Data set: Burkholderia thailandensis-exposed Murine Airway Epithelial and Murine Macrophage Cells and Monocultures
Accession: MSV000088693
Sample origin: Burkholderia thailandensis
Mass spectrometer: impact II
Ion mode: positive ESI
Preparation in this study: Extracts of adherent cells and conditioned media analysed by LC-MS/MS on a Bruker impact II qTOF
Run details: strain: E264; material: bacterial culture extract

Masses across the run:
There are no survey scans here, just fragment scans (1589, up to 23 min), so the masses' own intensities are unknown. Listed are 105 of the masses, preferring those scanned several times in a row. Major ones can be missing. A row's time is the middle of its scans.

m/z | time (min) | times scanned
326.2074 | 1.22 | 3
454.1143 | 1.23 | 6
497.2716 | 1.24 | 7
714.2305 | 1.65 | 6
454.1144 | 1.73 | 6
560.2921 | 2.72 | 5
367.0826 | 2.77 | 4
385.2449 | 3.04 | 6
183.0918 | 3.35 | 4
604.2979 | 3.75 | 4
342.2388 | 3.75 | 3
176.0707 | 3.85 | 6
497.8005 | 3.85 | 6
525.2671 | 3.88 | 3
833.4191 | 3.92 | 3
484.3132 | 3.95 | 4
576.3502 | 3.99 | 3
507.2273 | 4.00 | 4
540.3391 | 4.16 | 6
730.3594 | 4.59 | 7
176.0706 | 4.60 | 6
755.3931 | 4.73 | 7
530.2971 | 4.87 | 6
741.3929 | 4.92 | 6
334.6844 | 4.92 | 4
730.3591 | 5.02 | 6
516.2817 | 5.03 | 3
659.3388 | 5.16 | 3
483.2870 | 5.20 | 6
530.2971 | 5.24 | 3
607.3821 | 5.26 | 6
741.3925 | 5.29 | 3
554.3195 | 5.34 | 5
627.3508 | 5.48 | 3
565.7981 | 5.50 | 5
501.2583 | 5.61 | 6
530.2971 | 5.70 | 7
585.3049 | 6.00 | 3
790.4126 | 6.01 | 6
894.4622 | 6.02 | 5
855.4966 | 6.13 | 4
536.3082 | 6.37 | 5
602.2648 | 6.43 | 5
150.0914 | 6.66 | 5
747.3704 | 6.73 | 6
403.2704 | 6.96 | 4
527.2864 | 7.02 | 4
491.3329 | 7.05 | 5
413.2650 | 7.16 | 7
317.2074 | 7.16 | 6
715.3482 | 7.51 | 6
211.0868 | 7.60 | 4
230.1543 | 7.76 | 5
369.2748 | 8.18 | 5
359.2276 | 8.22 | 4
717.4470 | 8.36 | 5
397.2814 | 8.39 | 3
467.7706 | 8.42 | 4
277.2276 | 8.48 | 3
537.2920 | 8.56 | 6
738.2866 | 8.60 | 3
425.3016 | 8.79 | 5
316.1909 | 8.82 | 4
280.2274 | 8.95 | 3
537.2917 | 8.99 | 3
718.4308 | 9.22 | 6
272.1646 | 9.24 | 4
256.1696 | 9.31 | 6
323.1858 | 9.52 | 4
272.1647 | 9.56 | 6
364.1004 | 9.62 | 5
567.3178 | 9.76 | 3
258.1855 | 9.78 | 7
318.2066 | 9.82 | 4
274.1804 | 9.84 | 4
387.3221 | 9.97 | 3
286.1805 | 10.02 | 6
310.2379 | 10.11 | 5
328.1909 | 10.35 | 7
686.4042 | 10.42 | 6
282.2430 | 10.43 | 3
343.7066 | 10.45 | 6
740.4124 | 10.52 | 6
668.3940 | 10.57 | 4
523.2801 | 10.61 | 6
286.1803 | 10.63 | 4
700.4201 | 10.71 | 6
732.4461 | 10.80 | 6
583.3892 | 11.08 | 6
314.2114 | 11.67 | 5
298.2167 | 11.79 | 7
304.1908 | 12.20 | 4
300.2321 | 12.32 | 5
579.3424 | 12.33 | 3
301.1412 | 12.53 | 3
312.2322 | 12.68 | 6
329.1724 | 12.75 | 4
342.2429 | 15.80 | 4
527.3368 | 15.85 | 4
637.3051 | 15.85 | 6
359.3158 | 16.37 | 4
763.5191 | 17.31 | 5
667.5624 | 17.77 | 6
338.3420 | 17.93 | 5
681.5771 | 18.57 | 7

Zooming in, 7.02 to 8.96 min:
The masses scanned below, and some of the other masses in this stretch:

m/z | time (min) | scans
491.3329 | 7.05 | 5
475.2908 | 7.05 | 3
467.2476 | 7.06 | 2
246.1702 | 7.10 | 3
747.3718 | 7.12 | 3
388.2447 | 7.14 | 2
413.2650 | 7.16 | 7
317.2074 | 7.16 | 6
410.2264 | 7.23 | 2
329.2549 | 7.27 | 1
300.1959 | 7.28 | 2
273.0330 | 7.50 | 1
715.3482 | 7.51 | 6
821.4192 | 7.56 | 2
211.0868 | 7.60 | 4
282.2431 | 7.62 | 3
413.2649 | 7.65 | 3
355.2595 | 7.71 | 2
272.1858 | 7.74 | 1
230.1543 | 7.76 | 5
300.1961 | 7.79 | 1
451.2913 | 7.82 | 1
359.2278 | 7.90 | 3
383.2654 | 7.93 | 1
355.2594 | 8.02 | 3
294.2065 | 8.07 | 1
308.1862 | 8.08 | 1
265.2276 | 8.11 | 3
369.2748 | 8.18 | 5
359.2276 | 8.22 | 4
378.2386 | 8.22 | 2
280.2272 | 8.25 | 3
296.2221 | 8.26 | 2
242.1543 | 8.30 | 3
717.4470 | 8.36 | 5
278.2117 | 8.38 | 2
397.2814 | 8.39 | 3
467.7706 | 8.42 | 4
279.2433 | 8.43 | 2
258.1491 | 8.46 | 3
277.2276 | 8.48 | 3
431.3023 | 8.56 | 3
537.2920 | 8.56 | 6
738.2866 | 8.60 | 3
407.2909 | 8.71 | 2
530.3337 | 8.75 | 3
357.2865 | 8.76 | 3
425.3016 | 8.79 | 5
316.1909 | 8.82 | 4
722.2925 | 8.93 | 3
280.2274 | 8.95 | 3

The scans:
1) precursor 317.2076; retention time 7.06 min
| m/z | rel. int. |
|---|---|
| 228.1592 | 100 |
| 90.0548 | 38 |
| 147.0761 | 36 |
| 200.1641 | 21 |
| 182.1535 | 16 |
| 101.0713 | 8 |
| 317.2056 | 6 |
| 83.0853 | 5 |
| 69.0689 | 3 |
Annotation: Likely formula C15H28N2O5 ([M+H]+, ion C15H29N2O5+).
Structure candidates for C15H28N2O5 [M+H]+, most likely first:
CCCCCCCC(O)CC(=O)NCC(=O)NC(C)C(=O)O (in silico) (21%)
other (79%)
Peak assignments:
83.0853 C6H11+
90.0548 C3H8NO2+
101.0713 C4H9N2O+
147.0761 C5H11N2O3+ (loss of C10H18O2)
182.1535 C11H20NO+ (loss of C4H9NO4)
200.1641 C11H22NO2+ (loss of C4H7NO3)
228.1592 C12H22NO3+ (loss of C3H7NO2)
317.2056 precursor

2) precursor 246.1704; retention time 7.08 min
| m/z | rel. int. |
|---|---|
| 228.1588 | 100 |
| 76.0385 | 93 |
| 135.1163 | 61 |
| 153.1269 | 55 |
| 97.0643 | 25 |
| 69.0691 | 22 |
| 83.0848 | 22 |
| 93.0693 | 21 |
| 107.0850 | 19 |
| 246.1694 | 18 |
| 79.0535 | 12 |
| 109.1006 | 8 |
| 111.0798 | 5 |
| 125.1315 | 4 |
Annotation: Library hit: 3-hydroxydecanoyl glycine; C12H23NO4; [M+H]+; CCCCCCCC(O)CC(=O)NCC(=O)O.
Peak assignments:
69.0691 C5H9+ (loss of C7H15NO4)
76.0385 C2H6NO2+ (loss of C10H18O2)
79.0535 C6H7+
83.0848 C6H11+ (loss of C6H13NO4)
93.0693 C7H9+
97.0643 C6H9O+ (loss of C6H15NO3)
107.0850 C8H11+
109.1006 C8H13+ (loss of C4H11NO4)
111.0798 C7H11O+ (loss of C5H13NO3)
125.1315 C9H17+ (loss of C3H7NO4)
135.1163 C10H15+
153.1269 C10H17O+ (loss of C2H7NO3)
228.1588 C12H22NO3+ (loss of H2O)
246.1694 precursor

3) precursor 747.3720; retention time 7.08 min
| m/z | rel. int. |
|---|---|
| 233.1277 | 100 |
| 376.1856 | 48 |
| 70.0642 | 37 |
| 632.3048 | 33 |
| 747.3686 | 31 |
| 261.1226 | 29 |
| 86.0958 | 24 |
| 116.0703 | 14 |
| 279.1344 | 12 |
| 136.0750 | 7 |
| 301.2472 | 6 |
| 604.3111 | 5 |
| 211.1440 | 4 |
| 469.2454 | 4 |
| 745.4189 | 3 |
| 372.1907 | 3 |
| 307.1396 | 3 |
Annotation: Likely formula C39H50N6O9 ([M+H]+, ion C39H51N6O9+).
Structure candidates for C39H50N6O9 [M+H]+, most likely first:
CC(C)CC(NC(=O)C(Cc1ccccc1)NC(=O)C1CCC(=O)N1)C(=O)N1CCCC1C(=O)NC(Cc1ccc(O)cc1)C(=O)N1CCCC1C(=O)O (in silico) (18%)
other (82%)
Peak assignments:
70.0642 C4H8N+
86.0958 C5H12N+
116.0703 C5H10NO2+
136.0750 C8H10NO+
211.1440 C11H19N2O2+
233.1277 C13H17N2O2+
261.1226 C14H17N2O3+
376.1856 C19H26N3O5+
604.3111 C33H42N5O6+ (loss of C6H9NO3)
747.3686 precursor

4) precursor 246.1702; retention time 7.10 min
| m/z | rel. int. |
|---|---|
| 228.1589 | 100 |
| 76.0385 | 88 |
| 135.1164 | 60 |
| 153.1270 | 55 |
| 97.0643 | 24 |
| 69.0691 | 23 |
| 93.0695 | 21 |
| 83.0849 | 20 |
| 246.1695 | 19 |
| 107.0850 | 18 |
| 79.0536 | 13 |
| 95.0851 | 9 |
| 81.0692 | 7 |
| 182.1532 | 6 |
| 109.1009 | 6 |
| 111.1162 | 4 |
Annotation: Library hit: 3-hydroxydecanoyl glycine; C12H23NO4; [M+H]+; CCCCCCCC(O)CC(=O)NCC(=O)O. A positional isomer or stereoisomer could give the same spectrum.
Peak assignments:
69.0691 C5H9+ (loss of C7H15NO4)
76.0385 C2H6NO2+ (loss of C10H18O2)
79.0536 C6H7+
81.0692 C6H9+ (loss of C6H15NO4)
83.0849 C6H11+ (loss of C6H13NO4)
93.0695 C7H9+
95.0851 C7H11+ (loss of C5H13NO4)
97.0643 C6H9O+ (loss of C6H15NO3)
107.0850 C8H11+
109.1009 C8H13+ (loss of C4H11NO4)
111.1162 C8H15+ (loss of C4H9NO4)
135.1164 C10H15+
153.1270 C10H17O+ (loss of C2H7NO3)
182.1532 C11H20NO+ (loss of CH2O2 + H2O)
228.1589 C12H22NO3+ (loss of H2O)
246.1695 precursor

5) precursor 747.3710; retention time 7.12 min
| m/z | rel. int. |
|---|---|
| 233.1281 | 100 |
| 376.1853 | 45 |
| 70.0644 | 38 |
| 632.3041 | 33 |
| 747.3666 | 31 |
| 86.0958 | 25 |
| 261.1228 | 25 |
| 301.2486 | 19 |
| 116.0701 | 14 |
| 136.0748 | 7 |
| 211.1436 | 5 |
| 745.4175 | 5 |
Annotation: Likely formula C39H50N6O9 ([M+H]+, ion C39H51N6O9+).
Structure candidates for C39H50N6O9 [M+H]+, most likely first:
CC(C)CC(NC(=O)C(Cc1ccccc1)NC(=O)C1CCC(=O)N1)C(=O)N1CCCC1C(=O)NC(Cc1ccc(O)cc1)C(=O)N1CCCC1C(=O)O (in silico) (10%)
other (90%)
Peak assignments:
70.0644 C4H8N+
86.0958 C5H12N+
116.0701 C5H10NO2+
136.0748 C8H10NO+
211.1436 C11H19N2O2+
233.1281 C13H17N2O2+
261.1228 C14H17N2O3+
301.2486 C16H33N2O3+
747.3666 precursor

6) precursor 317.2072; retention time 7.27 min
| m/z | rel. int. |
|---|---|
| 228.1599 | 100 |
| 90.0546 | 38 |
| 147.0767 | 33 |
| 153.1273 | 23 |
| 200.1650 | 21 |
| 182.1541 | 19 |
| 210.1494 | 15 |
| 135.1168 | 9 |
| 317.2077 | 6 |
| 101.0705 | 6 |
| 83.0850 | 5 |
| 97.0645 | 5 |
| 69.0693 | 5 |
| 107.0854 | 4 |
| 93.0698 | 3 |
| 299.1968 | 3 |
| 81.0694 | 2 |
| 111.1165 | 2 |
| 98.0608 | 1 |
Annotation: Likely formula C15H28N2O5 ([M+H]+, ion C15H29N2O5+).
Structure candidates for C15H28N2O5 [M+H]+, most likely first:
CCCCCCCC(O)CC(=O)NCC(=O)NC(C)C(=O)O (in silico) (21%)
other (79%)
Peak assignments:
69.0693 C5H9+
83.0850 C6H11+
90.0546 C3H8NO2+
97.0645 C6H9O+
101.0705 C4H9N2O+
135.1168 C10H15+ (loss of C5H14N2O5)
147.0767 C5H11N2O3+ (loss of C10H18O2)
153.1273 C10H17O+ (loss of C5H12N2O4)
182.1541 C11H20NO+ (loss of C4H9NO4)
200.1650 C11H22NO2+ (loss of C4H7NO3)
210.1494 C12H20NO2+ (loss of C3H9NO3)
228.1599 C12H22NO3+ (loss of C3H7NO2)
317.2077 precursor

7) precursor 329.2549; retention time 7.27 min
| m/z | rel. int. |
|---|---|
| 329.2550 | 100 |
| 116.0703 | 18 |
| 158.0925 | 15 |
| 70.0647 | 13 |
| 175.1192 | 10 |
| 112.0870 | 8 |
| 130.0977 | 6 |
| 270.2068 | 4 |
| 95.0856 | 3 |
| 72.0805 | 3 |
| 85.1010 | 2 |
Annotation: Likely formula C16H32N4O3 ([M+H]+, ion C16H33N4O3+).
Peak assignments:
70.0647 C4H8N+
72.0805 C4H10N+
85.1010 C6H13+
95.0856 C7H11+
112.0870 C5H10N3+
116.0703 C5H10NO2+
130.0977 C5H12N3O+ (loss of C11H21NO2)
158.0925 C6H12N3O2+ (loss of C10H21NO)
175.1192 C6H15N4O2+ (loss of C10H18O)
270.2068 C15H28NO3+ (loss of CH5N3)
329.2550 precursor

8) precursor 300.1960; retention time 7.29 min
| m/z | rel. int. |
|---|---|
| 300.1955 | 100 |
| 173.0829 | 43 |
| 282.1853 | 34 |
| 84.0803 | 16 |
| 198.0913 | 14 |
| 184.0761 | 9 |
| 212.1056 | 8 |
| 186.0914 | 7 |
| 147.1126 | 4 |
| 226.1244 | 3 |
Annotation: Likely formula C19H25NO2 ([M+H]+, ion C19H26NO2+).
Structure candidates for C19H25NO2 [M+H]+, most likely first:
1-hydroxy-3-methyl-2-[(E)-non-2-enyl]quinolin-4-one, CCCCCCC=CCc1c(C)c(=O)c2ccccc2n1O (29%)
2-[(E)-1-hydroxynon-2-enyl]-3-methyl-1H-quinolin-4-one, CCCCCCC=CC(O)c1[nH]c2ccccc2c(=O)c1C (8%)
other (63%)
Peak assignments:
84.0803 C5H10N+
173.0829 C11H11NO+•
184.0761 C12H10NO+ (loss of C7H16O)
186.0914 C12H12NO+ (loss of C7H14O)
198.0913 C13H12NO+ (loss of C6H14O)
282.1853 C19H24NO+ (loss of H2O)
300.1955 precursor

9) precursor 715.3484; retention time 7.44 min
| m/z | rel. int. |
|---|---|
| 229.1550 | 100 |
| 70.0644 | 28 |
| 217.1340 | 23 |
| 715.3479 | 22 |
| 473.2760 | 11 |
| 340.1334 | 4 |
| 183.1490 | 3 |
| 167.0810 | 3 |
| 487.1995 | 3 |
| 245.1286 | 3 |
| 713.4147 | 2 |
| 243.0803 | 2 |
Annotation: Likely formula C35H50N6O8S ([M+H]+, ion C35H51N6O8S+).
Peak assignments:
70.0644 C4H8N+
217.1340 C13H17N2O+
229.1550 C11H21N2O3+
715.3479 precursor

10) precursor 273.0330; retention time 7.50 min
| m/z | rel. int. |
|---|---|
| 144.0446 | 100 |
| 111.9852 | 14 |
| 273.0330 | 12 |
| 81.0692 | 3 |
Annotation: Likely formula C13H8N2O3S ([M+H]+, ion C13H9N2O3S+).
Structure candidates for C13H8N2O3S [M+H]+, most likely first:
Indolokine A5, O=C(O)c1csc(C(=O)c2c[nH]c3ccccc23)n1 (38%)
1H-indole-3-carbonyl 1,3-thiazole-4-carboxylate, O=C(OC(=O)c1c[nH]c2ccccc12)c1cscn1 (17%)
other (45%)
Peak assignments:
111.9852 C4H2NOS+ (loss of C9H7NO2)
144.0446 C9H6NO+ (loss of C4H3NO2S)
273.0330 precursor

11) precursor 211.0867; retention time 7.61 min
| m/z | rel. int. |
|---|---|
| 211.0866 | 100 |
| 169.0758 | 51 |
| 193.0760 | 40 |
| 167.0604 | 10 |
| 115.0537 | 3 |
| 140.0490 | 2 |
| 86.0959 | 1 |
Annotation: [M+H]+ of C13H10N2O: 1-acetyl beta carboline, CC(=O)c1nccc2c1[nH]c1ccccc12. Class: Harmala alkaloids.
Structure candidates for C13H10N2O [M+H]+, most likely first:
1-acetyl beta carboline, CC(=O)c1nccc2c1[nH]c1ccccc12 (92%)
other (8%)
Peak assignments:
115.0537 C9H7+ (loss of C4H4N2O)
140.0490 C10H6N+ (loss of C3H5NO)
167.0604 C11H7N2+ (loss of C2H4O)
169.0758 C11H9N2+ (loss of C2H2O)
193.0760 C13H9N2+ (loss of H2O)
211.0866 precursor

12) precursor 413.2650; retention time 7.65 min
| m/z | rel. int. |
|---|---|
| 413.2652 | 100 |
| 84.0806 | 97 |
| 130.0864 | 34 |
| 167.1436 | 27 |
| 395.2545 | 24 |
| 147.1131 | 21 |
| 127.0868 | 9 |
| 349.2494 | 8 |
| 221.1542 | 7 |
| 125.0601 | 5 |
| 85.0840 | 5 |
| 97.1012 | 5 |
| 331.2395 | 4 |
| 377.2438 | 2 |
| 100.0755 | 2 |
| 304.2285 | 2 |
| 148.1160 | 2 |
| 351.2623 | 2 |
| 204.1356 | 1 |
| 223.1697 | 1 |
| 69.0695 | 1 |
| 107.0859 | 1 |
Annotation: Likely formula C21H36N2O6 ([M+H]+, ion C21H37N2O6+). Class: Carboxylic acids and derivatives.
Peak assignments:
84.0806 C5H10N+
97.1012 C7H13+
125.0601 C7H9O2+
127.0868 C6H11N2O+
130.0864 C6H12NO2+
147.1131 C6H15N2O2+
167.1436 C11H19O+
221.1542 C14H21O2+ (loss of C7H16N2O4)
349.2494 C20H33N2O3+ (loss of CH2O2 + H2O)
395.2545 C21H35N2O5+ (loss of H2O)
413.2652 precursor

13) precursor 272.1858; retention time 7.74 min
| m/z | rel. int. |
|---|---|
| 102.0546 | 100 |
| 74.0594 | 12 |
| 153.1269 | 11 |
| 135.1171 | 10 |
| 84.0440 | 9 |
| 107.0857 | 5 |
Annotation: [M+H]+ of C14H25NO4; probably 3-hydroxy-C10-homoserine lactone, CCCCCCCC(O)CC(=O)NC1CCOC1=O or a near isomer.
Structure candidates for C14H25NO4 [M+H]+, most likely first:
3-hydroxy-C10-homoserine lactone, CCCCCCCC(O)CC(=O)NC1CCOC1=O (48%)
CCCCCCC(O)CCC(=O)NC1CCOC1=O (in silico) (7%)
other (45%)
Peak assignments:
74.0594 C3H8NO+ (loss of C11H18O3)
84.0440 C4H6NO+ (loss of C10H20O3)
102.0546 C4H8NO2+ (loss of C10H18O2)
107.0857 C8H11+ (loss of C6H15NO4)
135.1171 C10H15+ (loss of C4H11NO4)
153.1269 C10H17O+ (loss of C4H9NO3)

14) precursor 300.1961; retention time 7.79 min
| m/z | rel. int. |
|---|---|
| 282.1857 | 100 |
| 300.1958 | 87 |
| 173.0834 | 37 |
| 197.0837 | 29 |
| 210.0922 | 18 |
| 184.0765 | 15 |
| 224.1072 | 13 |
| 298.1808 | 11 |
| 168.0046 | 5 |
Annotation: Likely formula C19H25NO2 ([M+H]+, ion C19H26NO2+).
Structure candidates for C19H25NO2 [M+H]+, most likely first:
2-[(E)-1-hydroxynon-2-enyl]-3-methyl-1H-quinolin-4-one, CCCCCCC=CC(O)c1[nH]c2ccccc2c(=O)c1C (6%)
CCCCCC(O)C=CCc1[nH]c2ccccc2c(=O)c1C (in silico) (6%)
other (88%)
Peak assignments:
173.0834 C11H11NO+•
184.0765 C12H10NO+ (loss of C7H16O)
197.0837 C13H11NO+•
282.1857 C19H24NO+ (loss of H2O)
300.1958 precursor

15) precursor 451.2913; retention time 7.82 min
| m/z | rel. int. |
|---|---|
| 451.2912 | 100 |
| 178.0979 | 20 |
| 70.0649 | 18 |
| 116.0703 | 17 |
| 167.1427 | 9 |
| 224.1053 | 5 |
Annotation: Fragments with one fitting formula: 167.1427 C11H19O+, 116.0703 C5H10NO2+, 70.0649 C4H8N+. Often a marker: 70.0649 (proline immonium); isomers are possible. Ranked ion formulas (unconfirmed): C23H39N4O5+ 0.22. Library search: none.

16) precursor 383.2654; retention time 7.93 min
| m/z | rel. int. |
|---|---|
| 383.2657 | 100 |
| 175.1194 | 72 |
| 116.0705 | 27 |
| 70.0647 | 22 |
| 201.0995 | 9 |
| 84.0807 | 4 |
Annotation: Ranked ion formulas (unconfirmed): C19H35N4O4+ 0.61. If right, neutral C19H34N4O4, [M+H]+. If C19H35N4O4+: peaks explained: 175.1194 C6H15N4O2+, 116.0705 C5H10NO2+, 84.0807 C5H10N+, 70.0647 C4H8N+. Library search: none.

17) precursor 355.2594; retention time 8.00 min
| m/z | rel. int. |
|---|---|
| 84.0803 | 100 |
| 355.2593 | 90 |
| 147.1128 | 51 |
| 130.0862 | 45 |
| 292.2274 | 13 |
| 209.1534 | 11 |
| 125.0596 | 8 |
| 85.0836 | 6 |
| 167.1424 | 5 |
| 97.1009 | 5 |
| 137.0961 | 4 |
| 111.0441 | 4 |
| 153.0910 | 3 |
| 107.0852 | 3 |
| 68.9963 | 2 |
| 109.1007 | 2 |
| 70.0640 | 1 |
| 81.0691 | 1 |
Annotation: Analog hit: FA 11:1 amide of lysine | [M+H]+ | delta +42.0106 | +C2H2O. That gives C19H34N2O4 ([M+H]+). Treat the relationship as a lead only.
Peak assignments:
81.0691 C6H9+
84.0803 C5H10N+
97.1009 C7H13+
107.0852 C8H11+
130.0862 C6H12NO2+
137.0961 C9H13O+
147.1128 C6H15N2O2+
292.2274 C18H30NO2+ (loss of CH5NO2)
355.2593 precursor

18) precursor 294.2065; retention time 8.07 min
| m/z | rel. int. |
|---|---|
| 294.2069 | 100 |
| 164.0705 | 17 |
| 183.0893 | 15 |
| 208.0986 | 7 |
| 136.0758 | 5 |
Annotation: Ion formula C17H28NO3+; adduct and structure open.
Peak assignments:
136.0758 C8H10NO+ (loss of C9H18O2)
164.0705 C9H10NO2+ (loss of C8H18O)
183.0893 C9H13NO3+•
294.2069 precursor

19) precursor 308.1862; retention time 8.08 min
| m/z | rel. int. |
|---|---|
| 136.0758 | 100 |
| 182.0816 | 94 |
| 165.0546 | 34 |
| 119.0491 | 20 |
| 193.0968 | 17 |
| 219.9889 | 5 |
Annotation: Tentatively Tyr-C8:0, CCCCCCCC(=O)NC(Cc1ccc(O)cc1)C(=O)O (C17H25NO4, [M+H]+).
Structure candidates for C17H25NO4 [M+H]+, most likely first:
Tyr-C8:0, CCCCCCCC(=O)NC(Cc1ccc(O)cc1)C(=O)O (70%)
other (30%)
Peak assignments:
119.0491 C8H7O+ (loss of C9H19NO3)
136.0758 C8H10NO+ (loss of C9H16O3)
165.0546 C9H9O3+ (loss of C8H17NO)
182.0816 C9H12NO3+ (loss of C8H14O)

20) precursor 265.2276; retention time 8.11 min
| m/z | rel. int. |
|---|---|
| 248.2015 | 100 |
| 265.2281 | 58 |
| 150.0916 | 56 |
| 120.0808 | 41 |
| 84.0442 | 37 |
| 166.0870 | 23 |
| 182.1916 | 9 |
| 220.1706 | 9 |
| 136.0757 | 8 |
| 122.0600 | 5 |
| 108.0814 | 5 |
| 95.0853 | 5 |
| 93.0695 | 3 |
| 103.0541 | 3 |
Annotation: Tentative composition C16H29N2O+.
Peak assignments:
84.0442 C4H6NO+ (loss of C12H23N)
95.0853 C7H11+ (loss of C9H18N2O)
108.0814 C7H10N+ (loss of C9H19NO)
120.0808 C8H10N+ (loss of C8H19NO)
122.0600 C7H8NO+ (loss of C9H21N)
136.0757 C8H10NO+ (loss of C8H19N)
150.0916 C9H12NO+ (loss of C7H17N)
248.2015 C16H26NO+ (loss of NH3)
265.2281 precursor

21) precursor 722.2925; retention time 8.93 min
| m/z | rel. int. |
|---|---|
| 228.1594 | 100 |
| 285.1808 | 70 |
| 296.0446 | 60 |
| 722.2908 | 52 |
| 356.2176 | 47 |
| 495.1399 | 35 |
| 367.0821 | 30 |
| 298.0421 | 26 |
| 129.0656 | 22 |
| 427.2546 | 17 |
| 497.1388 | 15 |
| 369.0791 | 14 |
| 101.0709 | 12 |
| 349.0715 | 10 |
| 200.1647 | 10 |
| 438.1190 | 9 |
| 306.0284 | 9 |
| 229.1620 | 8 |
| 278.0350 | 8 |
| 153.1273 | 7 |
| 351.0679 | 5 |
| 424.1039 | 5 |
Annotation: Fragments with one fitting formula: 153.1273 C10H17O+, 129.0656 C5H9N2O2+, 101.0709 C4H9N2O+. Ranked ion formulas (unconfirmed): C37H44N3O12+ 0.48. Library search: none.

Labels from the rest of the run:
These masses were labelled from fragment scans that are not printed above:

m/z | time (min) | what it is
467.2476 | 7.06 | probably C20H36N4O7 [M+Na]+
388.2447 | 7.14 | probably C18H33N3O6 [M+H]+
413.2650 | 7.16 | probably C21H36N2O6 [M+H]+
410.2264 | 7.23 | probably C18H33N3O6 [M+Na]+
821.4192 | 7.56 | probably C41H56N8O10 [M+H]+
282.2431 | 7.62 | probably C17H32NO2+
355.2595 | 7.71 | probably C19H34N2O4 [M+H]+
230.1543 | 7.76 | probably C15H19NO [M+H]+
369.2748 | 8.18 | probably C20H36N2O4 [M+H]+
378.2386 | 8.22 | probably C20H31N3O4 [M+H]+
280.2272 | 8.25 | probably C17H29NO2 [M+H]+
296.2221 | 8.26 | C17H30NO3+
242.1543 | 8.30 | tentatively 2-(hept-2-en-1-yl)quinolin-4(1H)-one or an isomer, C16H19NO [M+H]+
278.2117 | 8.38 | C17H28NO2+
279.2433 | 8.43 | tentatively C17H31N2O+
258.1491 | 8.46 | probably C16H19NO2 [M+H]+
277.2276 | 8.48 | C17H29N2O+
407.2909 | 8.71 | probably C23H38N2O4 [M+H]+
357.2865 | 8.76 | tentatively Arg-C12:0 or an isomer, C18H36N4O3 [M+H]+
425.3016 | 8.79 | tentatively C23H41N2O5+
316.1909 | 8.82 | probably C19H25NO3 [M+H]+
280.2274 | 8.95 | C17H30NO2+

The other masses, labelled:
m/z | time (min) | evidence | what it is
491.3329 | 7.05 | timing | probably [2M+H]+ of the molecule that gives 246.1702 (putatively 3-hydroxydecanoyl glycine)
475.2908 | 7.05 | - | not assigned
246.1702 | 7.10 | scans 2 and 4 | putatively 3-hydroxydecanoyl glycine, C12H23NO4 [M+H]+
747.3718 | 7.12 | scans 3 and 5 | probably C39H50N6O9 [M+H]+
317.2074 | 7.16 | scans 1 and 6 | probably C15H28N2O5 [M+H]+
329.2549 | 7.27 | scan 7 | probably C16H32N4O3 [M+H]+
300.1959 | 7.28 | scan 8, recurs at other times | probably C19H25NO2 [M+H]+ (perhaps background, or a peak's tail)
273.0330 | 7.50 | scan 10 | probably C13H8N2O3S [M+H]+
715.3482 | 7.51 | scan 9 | probably C35H50N6O8S [M+H]+
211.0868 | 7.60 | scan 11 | 1-acetyl beta carboline, C13H10N2O [M+H]+
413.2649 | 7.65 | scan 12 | probably C21H36N2O6 [M+H]+
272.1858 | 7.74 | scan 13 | likely 3-hydroxy-C10-homoserine lactone or an isomer, C14H25NO4 [M+H]+
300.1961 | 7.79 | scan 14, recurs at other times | probably C19H25NO2 [M+H]+ (perhaps background, or a peak's tail)
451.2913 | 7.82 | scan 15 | not assigned
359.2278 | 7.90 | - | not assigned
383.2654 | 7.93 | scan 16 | not assigned
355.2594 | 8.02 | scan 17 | probably C19H34N2O4 [M+H]+
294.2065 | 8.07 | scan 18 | C17H28NO3+
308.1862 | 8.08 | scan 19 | tentatively Tyr-C8:0, C17H25NO4 [M+H]+
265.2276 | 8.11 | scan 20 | tentatively C16H29N2O+
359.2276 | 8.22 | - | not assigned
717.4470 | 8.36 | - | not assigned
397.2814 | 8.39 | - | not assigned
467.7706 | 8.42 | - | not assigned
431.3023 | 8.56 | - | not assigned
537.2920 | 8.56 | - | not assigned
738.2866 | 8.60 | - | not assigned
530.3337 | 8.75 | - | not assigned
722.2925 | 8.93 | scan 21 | not assigned

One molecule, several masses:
- At 7.10 min, 2 masses probably come from one molecule, putatively 3-hydroxydecanoyl glycine (C12H23NO4): 246.1702 [M+H]+ and 491.3329 [2M+H]+.